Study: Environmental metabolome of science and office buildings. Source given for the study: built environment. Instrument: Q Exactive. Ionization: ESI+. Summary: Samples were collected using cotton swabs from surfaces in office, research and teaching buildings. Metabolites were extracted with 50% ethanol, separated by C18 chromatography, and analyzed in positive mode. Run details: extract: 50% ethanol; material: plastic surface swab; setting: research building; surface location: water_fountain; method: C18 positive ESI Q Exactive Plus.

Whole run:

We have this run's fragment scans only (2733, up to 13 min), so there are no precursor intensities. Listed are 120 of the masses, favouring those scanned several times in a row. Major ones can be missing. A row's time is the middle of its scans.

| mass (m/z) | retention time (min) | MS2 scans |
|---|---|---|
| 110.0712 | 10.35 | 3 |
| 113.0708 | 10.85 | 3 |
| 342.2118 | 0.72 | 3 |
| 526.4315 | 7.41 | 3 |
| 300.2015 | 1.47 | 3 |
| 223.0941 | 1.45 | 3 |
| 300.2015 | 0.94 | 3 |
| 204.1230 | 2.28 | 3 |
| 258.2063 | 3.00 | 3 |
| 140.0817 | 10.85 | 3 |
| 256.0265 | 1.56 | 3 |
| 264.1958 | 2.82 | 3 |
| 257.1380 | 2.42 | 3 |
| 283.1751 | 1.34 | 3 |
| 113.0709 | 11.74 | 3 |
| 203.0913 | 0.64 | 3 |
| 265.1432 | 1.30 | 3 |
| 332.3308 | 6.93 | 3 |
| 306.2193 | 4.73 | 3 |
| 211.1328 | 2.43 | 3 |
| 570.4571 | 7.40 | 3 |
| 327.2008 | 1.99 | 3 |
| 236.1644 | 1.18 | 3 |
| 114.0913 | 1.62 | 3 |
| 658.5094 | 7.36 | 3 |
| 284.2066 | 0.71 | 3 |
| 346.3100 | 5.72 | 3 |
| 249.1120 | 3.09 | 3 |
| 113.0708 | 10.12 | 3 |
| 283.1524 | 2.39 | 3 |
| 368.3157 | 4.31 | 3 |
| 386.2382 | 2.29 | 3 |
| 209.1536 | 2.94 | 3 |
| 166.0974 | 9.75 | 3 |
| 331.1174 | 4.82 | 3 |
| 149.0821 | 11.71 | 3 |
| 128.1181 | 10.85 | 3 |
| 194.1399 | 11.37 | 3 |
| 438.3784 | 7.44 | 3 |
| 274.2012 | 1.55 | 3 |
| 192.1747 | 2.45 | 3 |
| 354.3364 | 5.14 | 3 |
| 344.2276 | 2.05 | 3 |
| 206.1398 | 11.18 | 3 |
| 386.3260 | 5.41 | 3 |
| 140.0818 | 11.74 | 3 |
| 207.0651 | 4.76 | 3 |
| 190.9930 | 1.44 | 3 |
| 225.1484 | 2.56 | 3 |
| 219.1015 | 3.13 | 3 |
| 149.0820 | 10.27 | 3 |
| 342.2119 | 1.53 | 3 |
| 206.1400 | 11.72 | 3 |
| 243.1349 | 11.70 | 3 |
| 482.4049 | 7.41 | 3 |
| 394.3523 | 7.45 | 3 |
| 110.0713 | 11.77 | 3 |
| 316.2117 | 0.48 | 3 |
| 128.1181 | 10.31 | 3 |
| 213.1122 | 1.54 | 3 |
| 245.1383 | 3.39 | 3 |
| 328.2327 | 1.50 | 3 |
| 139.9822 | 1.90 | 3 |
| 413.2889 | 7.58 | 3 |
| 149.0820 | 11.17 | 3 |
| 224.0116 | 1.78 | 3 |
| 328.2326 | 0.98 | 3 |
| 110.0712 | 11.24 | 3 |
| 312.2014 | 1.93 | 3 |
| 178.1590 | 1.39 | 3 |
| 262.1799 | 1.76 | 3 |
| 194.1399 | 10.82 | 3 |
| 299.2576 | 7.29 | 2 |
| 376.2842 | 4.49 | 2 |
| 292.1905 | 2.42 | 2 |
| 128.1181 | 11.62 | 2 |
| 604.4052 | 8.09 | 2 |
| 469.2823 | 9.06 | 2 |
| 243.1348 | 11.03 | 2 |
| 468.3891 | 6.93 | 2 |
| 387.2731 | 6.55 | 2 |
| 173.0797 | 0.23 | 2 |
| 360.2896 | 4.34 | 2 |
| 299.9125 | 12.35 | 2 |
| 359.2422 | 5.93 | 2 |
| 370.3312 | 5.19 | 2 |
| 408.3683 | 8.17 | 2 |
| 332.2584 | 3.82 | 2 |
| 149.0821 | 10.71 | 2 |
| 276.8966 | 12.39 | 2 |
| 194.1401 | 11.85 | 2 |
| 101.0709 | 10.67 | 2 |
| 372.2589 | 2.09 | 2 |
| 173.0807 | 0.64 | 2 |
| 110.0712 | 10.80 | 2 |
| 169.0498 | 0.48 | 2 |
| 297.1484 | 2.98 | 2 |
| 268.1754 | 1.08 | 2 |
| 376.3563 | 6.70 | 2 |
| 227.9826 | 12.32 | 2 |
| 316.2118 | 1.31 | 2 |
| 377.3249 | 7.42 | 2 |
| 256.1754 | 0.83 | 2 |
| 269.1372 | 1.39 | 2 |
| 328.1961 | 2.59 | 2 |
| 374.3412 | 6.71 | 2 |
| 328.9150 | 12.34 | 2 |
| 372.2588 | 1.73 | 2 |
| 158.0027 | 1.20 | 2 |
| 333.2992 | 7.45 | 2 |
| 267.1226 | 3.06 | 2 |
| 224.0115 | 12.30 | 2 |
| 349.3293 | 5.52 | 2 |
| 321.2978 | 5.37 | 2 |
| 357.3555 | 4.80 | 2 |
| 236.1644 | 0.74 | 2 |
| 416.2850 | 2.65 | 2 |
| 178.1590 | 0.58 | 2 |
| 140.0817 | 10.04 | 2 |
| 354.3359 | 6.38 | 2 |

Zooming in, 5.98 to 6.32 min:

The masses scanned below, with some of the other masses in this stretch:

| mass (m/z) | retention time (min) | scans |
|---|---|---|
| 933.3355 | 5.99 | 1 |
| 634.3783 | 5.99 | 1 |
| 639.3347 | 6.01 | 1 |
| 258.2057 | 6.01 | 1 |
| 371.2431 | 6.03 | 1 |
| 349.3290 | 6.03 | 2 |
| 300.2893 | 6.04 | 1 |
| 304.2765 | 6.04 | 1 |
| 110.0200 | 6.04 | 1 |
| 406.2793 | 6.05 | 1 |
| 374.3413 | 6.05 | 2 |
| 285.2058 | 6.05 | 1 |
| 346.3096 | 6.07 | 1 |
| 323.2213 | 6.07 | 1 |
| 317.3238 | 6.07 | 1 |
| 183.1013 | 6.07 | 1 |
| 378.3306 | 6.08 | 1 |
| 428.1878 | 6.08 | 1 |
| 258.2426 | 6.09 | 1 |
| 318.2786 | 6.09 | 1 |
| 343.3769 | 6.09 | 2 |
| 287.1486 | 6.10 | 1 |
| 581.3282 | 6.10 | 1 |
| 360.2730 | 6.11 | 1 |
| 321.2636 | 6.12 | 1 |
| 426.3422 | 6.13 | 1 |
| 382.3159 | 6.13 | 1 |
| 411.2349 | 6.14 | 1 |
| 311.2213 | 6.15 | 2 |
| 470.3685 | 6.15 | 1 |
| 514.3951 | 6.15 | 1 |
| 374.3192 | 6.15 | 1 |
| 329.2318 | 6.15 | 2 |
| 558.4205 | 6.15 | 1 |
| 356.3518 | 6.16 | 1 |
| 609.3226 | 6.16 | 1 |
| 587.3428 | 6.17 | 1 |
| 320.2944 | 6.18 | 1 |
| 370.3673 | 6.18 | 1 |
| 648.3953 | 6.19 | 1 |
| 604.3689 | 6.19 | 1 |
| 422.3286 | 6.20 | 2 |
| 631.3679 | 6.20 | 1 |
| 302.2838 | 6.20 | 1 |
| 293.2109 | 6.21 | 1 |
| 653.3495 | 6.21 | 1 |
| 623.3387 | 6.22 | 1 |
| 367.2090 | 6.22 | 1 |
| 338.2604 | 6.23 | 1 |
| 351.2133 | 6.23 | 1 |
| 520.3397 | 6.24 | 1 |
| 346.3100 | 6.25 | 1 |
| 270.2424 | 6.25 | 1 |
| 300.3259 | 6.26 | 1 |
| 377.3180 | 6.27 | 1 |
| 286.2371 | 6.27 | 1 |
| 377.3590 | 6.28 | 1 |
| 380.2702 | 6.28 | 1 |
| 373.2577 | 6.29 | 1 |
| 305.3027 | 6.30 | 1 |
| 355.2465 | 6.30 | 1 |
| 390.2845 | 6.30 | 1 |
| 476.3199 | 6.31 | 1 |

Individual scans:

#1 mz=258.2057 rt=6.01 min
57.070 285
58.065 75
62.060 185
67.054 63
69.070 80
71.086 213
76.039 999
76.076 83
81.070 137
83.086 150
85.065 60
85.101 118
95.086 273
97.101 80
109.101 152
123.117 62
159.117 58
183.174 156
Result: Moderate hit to N-Lauroylglycine, CCCCCCCCCCCC(=O)NCC(=O)O; C14H27NO3 as [M+H]+. The formula is firmer than the structure. The spectrum does not place double bonds or branches. Belongs to Carboxylic acids and derivatives.
Peaks:
  57.070: C4H9+
  67.054: C5H7+ (loss of C9H21NO3)
  69.070: C5H9+ (loss of C9H19NO3)
  71.086: C5H11+ (loss of C9H17NO3)
  76.039: C2H6NO2+ (loss of C12H22O)
  81.070: C6H9+ (loss of C8H19NO3)
  83.086: C6H11+ (loss of C8H17NO3)
  85.065: C5H9O+ (loss of C9H19NO2)
  85.101: C6H13+ (loss of C8H15NO3)
  95.086: C7H11+ (loss of C7H17NO3)
  97.101: C7H13+ (loss of C7H15NO3)
  109.101: C8H13+ (loss of C6H15NO3)
  123.117: C9H15+ (loss of C5H13NO3)

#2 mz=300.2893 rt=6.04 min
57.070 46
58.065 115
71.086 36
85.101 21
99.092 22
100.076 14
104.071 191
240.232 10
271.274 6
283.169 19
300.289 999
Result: Composition C18H38NO2+; not identified further.
Peaks:
  57.070: C4H9+
  58.065: C3H8N+
  71.086: C5H11+
  85.101: C6H13+
  100.076: C5H10NO+
  104.071: C4H10NO2+ (loss of C14H28)
  240.232: C15H30NO+ (loss of C3H8O)
  300.289: C18H38NO2+ (precursor)
Ranked candidates:
  6% laurcetium, CCCCCCCCCCCC[N+](C)(C)CC(=O)OCC as [M]+
  4% carboxymethyl-dimethyl-tetradecylazanium, CCCCCCCCCCCCCC[N+](C)(C)CC(=O)O as [M+H]+
  90% something else

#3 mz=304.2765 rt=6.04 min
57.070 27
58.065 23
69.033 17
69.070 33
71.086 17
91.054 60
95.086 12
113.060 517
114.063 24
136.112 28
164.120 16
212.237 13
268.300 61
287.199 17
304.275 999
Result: Precursor loses HCl to 268.300. By mass alone: 136.112 C9H14N+, 91.054 C7H7+, 69.070 C5H9+, 57.070 C4H9+.

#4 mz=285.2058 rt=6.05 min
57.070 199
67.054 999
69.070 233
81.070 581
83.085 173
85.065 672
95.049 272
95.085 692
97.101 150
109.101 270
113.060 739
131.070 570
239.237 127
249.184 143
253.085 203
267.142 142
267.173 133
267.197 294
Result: Composition C16H29O4+; not identified further.
Peaks:
  57.070: C4H9+
  67.054: C5H7+
  69.070: C5H9+
  81.070: C6H9+
  83.085: C6H11+
  85.065: C5H9O+
  95.049: C6H7O+ (loss of C10H22O3)
  95.085: C7H11+ (loss of C9H18O4)
  97.101: C7H13+ (loss of C9H16O4)
  109.101: C8H13+ (loss of C8H16O4)
  113.060: C6H9O2+ (loss of C10H20O2)
  131.070: C6H11O3+ (loss of C10H18O)
  249.184: C16H25O2+ (loss of 2 H2O)

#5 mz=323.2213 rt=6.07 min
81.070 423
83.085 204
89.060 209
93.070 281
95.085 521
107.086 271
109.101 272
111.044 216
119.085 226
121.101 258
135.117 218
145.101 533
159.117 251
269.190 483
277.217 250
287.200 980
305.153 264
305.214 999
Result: Composition C19H31O4+; not identified further.
Peaks:
  81.070: C6H9+
  83.085: C6H11+
  93.070: C7H9+
  95.085: C7H11+
  107.086: C8H11+
  109.101: C8H13+
  111.044: C6H7O2+
  119.085: C9H11+
  121.101: C9H13+
  135.117: C10H15+ (loss of C9H16O4)
  145.101: C11H13+ (loss of C8H18O4)
  159.117: C12H15+ (loss of C7H16O4)
  269.190: C19H25O+ (loss of 3 H2O)
  277.217: C18H29O2+ (loss of CH2O2)
  287.200: C19H27O2+ (loss of 2 H2O)

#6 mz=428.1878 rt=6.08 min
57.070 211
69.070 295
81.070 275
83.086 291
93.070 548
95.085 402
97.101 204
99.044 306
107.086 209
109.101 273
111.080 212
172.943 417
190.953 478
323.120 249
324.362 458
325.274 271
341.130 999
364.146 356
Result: By mass alone: 111.080 C7H11O+, 109.101 C8H13+, 107.086 C8H11+, 99.044 C5H7O2+, 97.101 C7H13+, 95.085 C7H11+, 93.070 C7H9+, 83.086 C6H11+, 81.070 C6H9+, 69.070 C5H9+, 57.070 C4H9+.

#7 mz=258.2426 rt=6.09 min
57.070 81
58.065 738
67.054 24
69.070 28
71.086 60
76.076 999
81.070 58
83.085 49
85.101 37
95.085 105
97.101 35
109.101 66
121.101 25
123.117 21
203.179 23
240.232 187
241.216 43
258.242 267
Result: Likely formula C15H31NO2 ([M+H]+, ion C15H32NO2+). Class: Fatty Acyls.
Peaks:
  57.070: C4H9+
  58.065: C3H8N+
  71.086: C5H11+ (loss of C10H21NO2)
  76.076: C3H10NO+ (loss of C12H22O)
  81.070: C6H9+
  83.085: C6H11+ (loss of C9H21NO2)
  95.085: C7H11+
  109.101: C8H13+
  240.232: C15H30NO+ (loss of H2O)
  241.216: C15H29O2+ (loss of NH3)
  258.242: C15H32NO2+ (precursor)

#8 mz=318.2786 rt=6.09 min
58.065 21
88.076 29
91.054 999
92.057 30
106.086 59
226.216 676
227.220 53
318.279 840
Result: Composition C21H36NO+; not identified further. Class: Benzene and substituted derivatives.
Peaks:
  91.054: C7H7+
  226.216: C14H28NO+ (loss of C7H8)
  318.279: C21H36NO+ (precursor)

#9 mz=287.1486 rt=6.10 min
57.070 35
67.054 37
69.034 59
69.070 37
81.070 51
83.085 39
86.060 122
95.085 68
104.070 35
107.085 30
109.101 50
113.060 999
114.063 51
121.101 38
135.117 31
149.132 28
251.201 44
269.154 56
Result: [M+H]+ of C14H22O6; best candidate, uncertain: C=C(C)C(=O)OCCOCCOCCOC(=O)C(=C)C.
Peaks:
  69.034: C4H5O+
  81.070: C6H9+
  95.085: C7H11+ (loss of C7H12O6)
  109.101: C8H13+ (loss of C6H10O6)
  113.060: C6H9O2+ (loss of C8H14O4)
Ranked candidates for C14H22O6 [M+H]+:
  64% C=C(C)C(=O)OCCOCCOCCOC(=O)C(=C)C
  36% something else

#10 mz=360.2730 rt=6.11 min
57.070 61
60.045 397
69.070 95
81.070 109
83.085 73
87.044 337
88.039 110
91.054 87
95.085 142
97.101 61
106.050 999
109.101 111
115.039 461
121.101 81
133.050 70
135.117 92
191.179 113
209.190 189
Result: Likely formula C19H37NO5 ([M+H]+, ion C19H38NO5+).
Peaks:
  57.070: C4H9+
  60.045: C2H6NO+
  69.070: C5H9+
  81.070: C6H9+
  83.085: C6H11+
  87.044: C4H7O2+
  88.039: C3H6NO2+
  91.054: C7H7+
  95.085: C7H11+
  97.101: C7H13+
  106.050: C3H8NO3+
  109.101: C8H13+
  115.039: C5H7O3+
  121.101: C9H13+
  133.050: C5H9O4+
  135.117: C10H15+
  191.179: C14H23+
  209.190: C14H25O+ (loss of C5H13NO4)

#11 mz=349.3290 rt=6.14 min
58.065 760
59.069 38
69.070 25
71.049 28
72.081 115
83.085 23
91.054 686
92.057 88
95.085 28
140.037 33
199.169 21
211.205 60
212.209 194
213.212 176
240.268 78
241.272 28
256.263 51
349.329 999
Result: By mass alone: 91.054 C7H7+, 72.081 C4H10N+, 58.065 C3H8N+.

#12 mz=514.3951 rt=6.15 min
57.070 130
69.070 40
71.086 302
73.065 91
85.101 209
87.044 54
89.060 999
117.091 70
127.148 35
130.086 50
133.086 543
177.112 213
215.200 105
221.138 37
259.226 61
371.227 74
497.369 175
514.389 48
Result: Likely formula C25H52O9 ([M+NH4]+, ion C25H56NO9+). Class: Organooxygen compounds.
Peaks:
  57.070: C4H9+
  69.070: C5H9+
  71.086: C5H11+
  73.065: C4H9O+
  85.101: C6H13+
  87.044: C4H7O2+
  89.060: C4H9O2+
  117.091: C6H13O2+
  133.086: C6H13O3+
  177.112: C8H17O4+
  215.200: C13H27O2+
  259.226: C15H31O3+
  371.227: C16H35O9+ (loss of C9H21N)
  497.369: C25H53O9+ (loss of NH3)
  514.389: C25H56NO9+ (precursor)
Ranked candidates for C25H52O9 [M+NH4]+:
  46% CCCCCCCCCOCCOCCOCCOCCOCCOCCOCCOCCO
  3% CC(C)CCCCCCOCCOCCOCCOCCOCCOCCOCCOCCO (in silico)
  51% something else

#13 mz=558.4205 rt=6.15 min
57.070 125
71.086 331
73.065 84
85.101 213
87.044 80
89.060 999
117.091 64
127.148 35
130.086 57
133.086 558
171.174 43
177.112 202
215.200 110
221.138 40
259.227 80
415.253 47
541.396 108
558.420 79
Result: Composition C27H60NO10+; not identified further. Class: Organooxygen compounds.
Peaks:
  57.070: C4H9+
  71.086: C5H11+
  73.065: C4H9O+
  85.101: C6H13+
  87.044: C4H7O2+
  89.060: C4H9O2+
  117.091: C6H13O2+
  133.086: C6H13O3+
  171.174: C11H23O+
  177.112: C8H17O4+
  215.200: C13H27O2+
  221.138: C10H21O5+
  259.227: C15H31O3+
  415.253: C18H39O10+ (loss of C9H21N)
  541.396: C27H57O10+ (loss of NH3)
  558.420: C27H60NO10+ (precursor)

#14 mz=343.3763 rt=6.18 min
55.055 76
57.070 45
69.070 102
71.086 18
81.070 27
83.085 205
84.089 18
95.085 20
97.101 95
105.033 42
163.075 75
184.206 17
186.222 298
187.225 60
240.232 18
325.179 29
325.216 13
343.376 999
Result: Ion formula probably C22H48NO+. The selected precursor is its M+1 isotope peak.

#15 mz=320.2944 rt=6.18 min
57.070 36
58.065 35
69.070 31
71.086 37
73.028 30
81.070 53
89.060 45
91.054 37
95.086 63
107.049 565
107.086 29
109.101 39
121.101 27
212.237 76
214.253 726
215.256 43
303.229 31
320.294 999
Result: Composition C21H38NO+; not identified further.
Peaks:
  57.070: C4H9+
  58.065: C3H8N+
  69.070: C5H9+
  71.086: C5H11+
  81.070: C6H9+
  91.054: C7H7+
  95.086: C7H11+
  107.049: C7H7O+
  109.101: C8H13+
  212.237: C14H30N+ (loss of C7H8O)
  214.253: C14H32N+ (loss of C7H6O)
  320.294: C21H38NO+ (precursor)

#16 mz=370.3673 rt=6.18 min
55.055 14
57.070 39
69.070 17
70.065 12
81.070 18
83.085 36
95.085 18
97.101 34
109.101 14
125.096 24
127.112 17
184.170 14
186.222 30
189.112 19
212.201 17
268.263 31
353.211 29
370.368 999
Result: Ion formula probably C23H48NO2+.
Peaks:
  55.055: C4H7+
  57.070: C4H9+
  69.070: C5H9+
  70.065: C4H8N+
  81.070: C6H9+
  83.085: C6H11+
  95.085: C7H11+
  97.101: C7H13+
  109.101: C8H13+
  125.096: C8H13O+
  127.112: C8H15O+
  184.170: C11H22NO+ (loss of C12H26O)
  186.222: C12H28N+ (loss of C11H20O2)
  212.201: C13H26NO+ (loss of C10H22O)
  268.263: C17H34NO+ (loss of C6H14O)
  370.368: C23H48NO2+ (precursor)

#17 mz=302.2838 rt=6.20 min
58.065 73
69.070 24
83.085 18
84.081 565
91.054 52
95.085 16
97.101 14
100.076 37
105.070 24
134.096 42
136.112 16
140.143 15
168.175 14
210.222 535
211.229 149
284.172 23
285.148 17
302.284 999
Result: Likely formula C21H36N ([M]+, ion C21H36N+).
Peaks:
  58.065: C3H8N+
  69.070: C5H9+
  84.081: C5H10N+
  91.054: C7H7+
  105.070: C8H9+ (loss of C13H27N)
  134.096: C9H12N+ (loss of C12H24)
  210.222: C14H28N+ (loss of C7H8)
  302.284: C21H36N+ (precursor)

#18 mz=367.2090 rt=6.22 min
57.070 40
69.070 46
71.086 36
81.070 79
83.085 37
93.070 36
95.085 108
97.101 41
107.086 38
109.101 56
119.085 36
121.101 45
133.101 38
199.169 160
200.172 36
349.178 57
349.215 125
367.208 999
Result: Ion formula probably C18H32NaO6+. This spectrum alone may not be enough to confirm it.
Peaks:
  57.070: C4H9+
  69.070: C5H9+
  71.086: C5H11+
  81.070: C6H9+
  83.085: C6H11+
  93.070: C7H9+
  95.085: C7H11+
  97.101: C7H13+
  107.086: C8H11+
  109.101: C8H13+
  119.085: C9H11+
  121.101: C9H13+
  133.101: C10H13+
  199.169: C12H23O2+ (loss of C6H9NaO4)
  367.208: C18H32NaO6+ (precursor)

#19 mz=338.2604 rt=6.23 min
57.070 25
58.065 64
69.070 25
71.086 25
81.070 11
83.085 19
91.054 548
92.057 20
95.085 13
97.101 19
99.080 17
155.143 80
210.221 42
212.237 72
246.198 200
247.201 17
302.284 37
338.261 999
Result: Composition C21H37ClN+; not identified further.
Peaks:
  57.070: C4H9+
  58.065: C3H8N+
  69.070: C5H9+
  71.086: C5H11+
  91.054: C7H7+
  210.221: C14H28N+ (loss of C7H9Cl)
  212.237: C14H30N+ (loss of C7H7Cl)
  246.198: C14H29ClN+ (loss of C7H8)
  302.284: C21H36N+ (loss of HCl)
  338.261: C21H37ClN+ (precursor)

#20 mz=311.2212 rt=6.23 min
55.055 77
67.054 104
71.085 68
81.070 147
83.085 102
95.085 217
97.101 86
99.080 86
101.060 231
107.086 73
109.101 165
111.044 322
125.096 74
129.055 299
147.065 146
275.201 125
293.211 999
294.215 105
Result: Composition C18H31O4+; not identified further.
Peaks:
  55.055: C4H7+
  67.054: C5H7+
  71.085: C5H11+
  81.070: C6H9+
  83.085: C6H11+
  95.085: C7H11+
  97.101: C7H13+
  99.080: C6H11O+
  101.060: C5H9O2+
  107.086: C8H11+
  109.101: C8H13+
  111.044: C6H7O2+
  125.096: C8H13O+ (loss of C10H18O3)
  129.055: C6H9O3+ (loss of C12H22O)
  147.065: C6H11O4+ (loss of C12H20)
  275.201: C18H27O2+ (loss of 2 H2O)
  293.211: C18H29O3+ (loss of H2O)

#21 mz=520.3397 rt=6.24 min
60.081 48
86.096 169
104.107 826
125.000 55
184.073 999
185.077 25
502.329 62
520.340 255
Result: Lipid: LPC 18:2 (C26H50NO7P, [M+H]+).
Peaks:
  60.081: C3H10N+
  86.096: C5H12N+
  104.107: C5H14NO+
  125.000: C2H6O4P+
  184.073: C5H15NO4P+
  502.329: C26H49NO6P+ (loss of H2O)
  520.340: C26H51NO7P+ (precursor)

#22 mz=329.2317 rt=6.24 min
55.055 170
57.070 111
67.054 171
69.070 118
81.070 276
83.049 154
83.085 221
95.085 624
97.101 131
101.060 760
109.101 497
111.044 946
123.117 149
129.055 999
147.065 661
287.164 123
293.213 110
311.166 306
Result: Composition C18H33O5+; not identified further.
Peaks:
  55.055: C4H7+
  57.070: C4H9+
  67.054: C5H7+
  69.070: C5H9+
  81.070: C6H9+
  83.049: C5H7O+
  83.085: C6H11+
  95.085: C7H11+
  97.101: C7H13+
  101.060: C5H9O2+
  109.101: C8H13+
  111.044: C6H7O2+
  123.117: C9H15+
  129.055: C6H9O3+
  147.065: C6H11O4+ (loss of C12H22O)

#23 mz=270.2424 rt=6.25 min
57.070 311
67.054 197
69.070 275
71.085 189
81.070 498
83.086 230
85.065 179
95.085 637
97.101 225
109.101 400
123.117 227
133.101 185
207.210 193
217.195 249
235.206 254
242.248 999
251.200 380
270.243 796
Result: Composition C16H32NO2+; not identified further.
Peaks:
  57.070: C4H9+
  67.054: C5H7+
  69.070: C5H9+
  71.085: C5H11+ (loss of C11H21NO2)
  81.070: C6H9+ (loss of C10H23NO2)
  83.086: C6H11+ (loss of C10H21NO2)
  85.065: C5H9O+ (loss of C11H23NO)
  95.085: C7H11+ (loss of C9H21NO2)
  97.101: C7H13+ (loss of C9H19NO2)
  109.101: C8H13+ (loss of C8H19NO2)
  123.117: C9H15+ (loss of C7H17NO2)
  133.101: C10H13+
  207.210: C15H27+ (loss of CH5NO2)
  217.195: C16H25+ (loss of 2 H2O + NH3)
  235.206: C16H27O+ (loss of H2O + NH3)
  242.248: C15H32NO+ (loss of CO)
  270.243: C16H32NO2+ (precursor)

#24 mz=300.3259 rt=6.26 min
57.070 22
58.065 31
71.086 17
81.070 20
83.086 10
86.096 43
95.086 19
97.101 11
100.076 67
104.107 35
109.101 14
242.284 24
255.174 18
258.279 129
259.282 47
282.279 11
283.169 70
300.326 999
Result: Composition C19H42NO+; not identified further. Class: Organonitrogen compounds.
Peaks:
  57.070: C4H9+
  58.065: C3H8N+
  71.086: C5H11+
  81.070: C6H9+
  83.086: C6H11+
  86.096: C5H12N+
  95.086: C7H11+
  97.101: C7H13+
  104.107: C5H14NO+ (loss of C14H28)
  109.101: C8H13+
  242.284: C16H36N+ (loss of C3H6O)
  258.279: C16H36NO+ (loss of C3H6)
  300.326: C19H42NO+ (precursor)
Ranked candidates for C19H42NO [M]+:
  19% 2-hydroxypropyl-dimethyl-tetradecylazanium, CCCCCCCCCCCCCC[N+](C)(C)CC(C)O
  81% something else

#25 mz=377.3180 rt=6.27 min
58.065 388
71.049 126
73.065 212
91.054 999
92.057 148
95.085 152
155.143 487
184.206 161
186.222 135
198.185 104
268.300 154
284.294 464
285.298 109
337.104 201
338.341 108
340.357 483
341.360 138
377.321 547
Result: By mass alone: 155.143 C10H19O+, 95.085 C7H11+, 91.054 C7H7+, 73.065 C4H9O+, 71.049 C4H7O+, 58.065 C3H8N+.

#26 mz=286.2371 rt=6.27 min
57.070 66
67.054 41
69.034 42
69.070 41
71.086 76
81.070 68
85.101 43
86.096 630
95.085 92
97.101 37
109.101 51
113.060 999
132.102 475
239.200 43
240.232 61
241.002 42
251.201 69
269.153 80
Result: Likely formula C16H31NO3 ([M+H]+, ion C16H32NO3+). Class: Carboxylic acids and derivatives.
Peaks:
  57.070: C4H9+
  67.054: C5H7+
  69.034: C4H5O+
  69.070: C5H9+
  71.086: C5H11+
  81.070: C6H9+
  85.101: C6H13+
  86.096: C5H12N+
  95.085: C7H11+ (loss of C9H21NO3)
  109.101: C8H13+ (loss of C8H19NO3)
  113.060: C6H9O2+ (loss of C10H23NO)
  132.102: C6H14NO2+ (loss of C10H18O)
  239.200: C15H27O2+ (loss of CH5NO)
  240.232: C15H30NO+ (loss of CH2O2)
  251.201: C16H27O2+ (loss of H2O + NH3)
Ranked candidates for C16H31NO3 [M+H]+:
  24% Leu-C10:0, CCCCCCCCCC(=O)NC(CC(C)C)C(=O)O
  3% 2-(decanoylamino)hexanoic acid, CCCCCCCCCC(=O)NC(CCCC)C(=O)O
  73% something else

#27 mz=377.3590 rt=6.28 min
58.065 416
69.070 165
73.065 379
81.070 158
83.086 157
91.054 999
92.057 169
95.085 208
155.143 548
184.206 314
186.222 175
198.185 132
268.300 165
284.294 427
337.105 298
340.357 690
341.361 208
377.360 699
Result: By mass alone: 155.143 C10H19O+, 95.085 C7H11+, 91.054 C7H7+, 83.086 C6H11+, 81.070 C6H9+, 73.065 C4H9O+, 69.070 C5H9+, 58.065 C3H8N+.

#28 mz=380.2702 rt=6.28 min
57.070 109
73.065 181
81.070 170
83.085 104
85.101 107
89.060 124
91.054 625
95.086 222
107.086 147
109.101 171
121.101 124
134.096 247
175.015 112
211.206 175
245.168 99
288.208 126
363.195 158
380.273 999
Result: By mass alone: 134.096 C9H12N+, 121.101 C9H13+, 109.101 C8H13+, 107.086 C8H11+, 95.086 C7H11+, 91.054 C7H7+, 89.060 C4H9O2+, 85.101 C6H13+, 83.085 C6H11+, 81.070 C6H9+, 73.065 C4H9O+, 57.070 C4H9+.

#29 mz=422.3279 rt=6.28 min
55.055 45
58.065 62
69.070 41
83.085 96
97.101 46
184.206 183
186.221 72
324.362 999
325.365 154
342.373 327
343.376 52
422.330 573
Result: By mass alone: 83.085 C6H11+, 58.065 C3H8N+.

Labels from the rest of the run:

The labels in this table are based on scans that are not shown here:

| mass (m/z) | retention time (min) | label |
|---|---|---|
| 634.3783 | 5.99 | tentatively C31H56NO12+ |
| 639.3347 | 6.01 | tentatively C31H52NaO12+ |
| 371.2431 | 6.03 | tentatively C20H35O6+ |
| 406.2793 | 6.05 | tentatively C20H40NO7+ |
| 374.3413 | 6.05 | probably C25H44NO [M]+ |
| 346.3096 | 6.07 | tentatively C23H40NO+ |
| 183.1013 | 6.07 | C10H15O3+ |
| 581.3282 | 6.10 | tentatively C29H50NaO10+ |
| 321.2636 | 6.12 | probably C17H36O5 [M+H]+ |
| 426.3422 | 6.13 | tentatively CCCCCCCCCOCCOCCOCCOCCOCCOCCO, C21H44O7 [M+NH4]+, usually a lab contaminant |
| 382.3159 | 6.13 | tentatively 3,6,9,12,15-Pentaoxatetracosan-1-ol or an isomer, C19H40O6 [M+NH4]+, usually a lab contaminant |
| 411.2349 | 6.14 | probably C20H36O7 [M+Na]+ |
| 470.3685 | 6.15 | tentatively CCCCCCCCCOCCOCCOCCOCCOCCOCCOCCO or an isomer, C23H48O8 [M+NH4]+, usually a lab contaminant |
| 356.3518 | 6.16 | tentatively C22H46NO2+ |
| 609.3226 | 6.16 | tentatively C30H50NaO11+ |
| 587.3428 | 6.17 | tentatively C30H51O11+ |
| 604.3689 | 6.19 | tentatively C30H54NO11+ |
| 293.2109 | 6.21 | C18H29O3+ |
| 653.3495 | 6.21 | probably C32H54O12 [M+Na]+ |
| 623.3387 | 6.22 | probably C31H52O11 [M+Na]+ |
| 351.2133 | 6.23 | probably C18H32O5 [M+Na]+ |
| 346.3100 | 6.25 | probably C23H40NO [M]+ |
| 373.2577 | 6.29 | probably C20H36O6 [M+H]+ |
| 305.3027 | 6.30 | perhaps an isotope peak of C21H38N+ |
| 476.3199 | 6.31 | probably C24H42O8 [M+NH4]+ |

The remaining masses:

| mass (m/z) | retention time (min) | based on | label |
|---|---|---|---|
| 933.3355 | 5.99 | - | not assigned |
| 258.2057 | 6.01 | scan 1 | tentatively N-Lauroylglycine or an isomer, C14H27NO3 [M+H]+ |
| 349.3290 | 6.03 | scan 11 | not assigned |
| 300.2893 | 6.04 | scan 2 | C18H38NO2+ |
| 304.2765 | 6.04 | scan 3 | not assigned |
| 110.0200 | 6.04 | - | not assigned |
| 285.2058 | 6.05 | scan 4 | C16H29O4+ |
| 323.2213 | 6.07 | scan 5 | C19H31O4+ |
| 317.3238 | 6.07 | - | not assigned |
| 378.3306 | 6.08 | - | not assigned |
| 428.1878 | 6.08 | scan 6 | not assigned |
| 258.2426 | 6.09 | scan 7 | probably C15H31NO2 [M+H]+ |
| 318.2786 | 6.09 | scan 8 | C21H36NO+ |
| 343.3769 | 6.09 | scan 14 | perhaps an isotope peak of C22H48NO+ |
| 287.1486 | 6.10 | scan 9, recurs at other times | tentatively C=C(C)C(=O)OCCOCCOCCOC(=O)C(=C)C, C14H22O6 [M+H]+, usually a lab contaminant (perhaps background, or a peak's tail) |
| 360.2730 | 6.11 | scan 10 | probably C19H37NO5 [M+H]+ |
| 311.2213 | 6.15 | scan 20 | C18H31O4+ |
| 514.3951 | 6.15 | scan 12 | probably C25H52O9 [M+NH4]+, in a PEG-type series, so probably a contaminant |
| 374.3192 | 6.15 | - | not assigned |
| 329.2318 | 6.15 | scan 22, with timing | probably [M+H]+ of the molecule that gives 351.2133 (C18H32O5) |
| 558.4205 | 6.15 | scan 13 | C27H60NO10+, in a PEG-type series, so probably a contaminant |
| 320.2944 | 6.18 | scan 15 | C21H38NO+ |
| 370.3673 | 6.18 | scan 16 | tentatively C23H48NO2+ |
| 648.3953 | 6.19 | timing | probably [M+NH4]+ of the molecule that gives 653.3495 (C32H54O12) |
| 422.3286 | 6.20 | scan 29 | not assigned |
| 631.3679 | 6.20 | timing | probably [M+H]+ of the molecule that gives 653.3495 (C32H54O12) |
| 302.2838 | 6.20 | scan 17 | probably C21H36N [M]+ |
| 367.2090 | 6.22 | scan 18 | tentatively C18H32NaO6+ |
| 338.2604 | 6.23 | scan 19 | C21H37ClN+ |
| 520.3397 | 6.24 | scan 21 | LPC 18:2, C26H50NO7P [M+H]+ |
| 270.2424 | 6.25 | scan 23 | C16H32NO2+ |
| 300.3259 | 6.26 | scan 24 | C19H42NO+ |
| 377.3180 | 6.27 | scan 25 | not assigned |
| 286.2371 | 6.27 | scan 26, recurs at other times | probably C16H31NO3 [M+H]+ (perhaps background, or a peak's tail) |
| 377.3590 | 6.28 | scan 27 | not assigned |
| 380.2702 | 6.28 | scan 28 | not assigned |
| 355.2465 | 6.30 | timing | probably [M+H-H2O]+ of the molecule that gives 373.2577 (C20H36O6) |
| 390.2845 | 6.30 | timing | probably [M+NH4]+ of the molecule that gives 373.2577 (C20H36O6) |

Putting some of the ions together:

- At 6.21 min, 3 masses probably come from one molecule, C32H54O12: 653.3495 [M+Na]+, 631.3679 [M+H]+ and 648.3953 [M+NH4]+.
- At 6.23 min, 2 masses probably come from one molecule, C18H32O5: 351.2133 [M+Na]+ and 329.2318 [M+H]+.
- At 6.29 min, 3 masses probably come from one molecule, C20H36O6: 373.2577 [M+H]+, 390.2845 [M+NH4]+ and 355.2465 [M+H-H2O]+.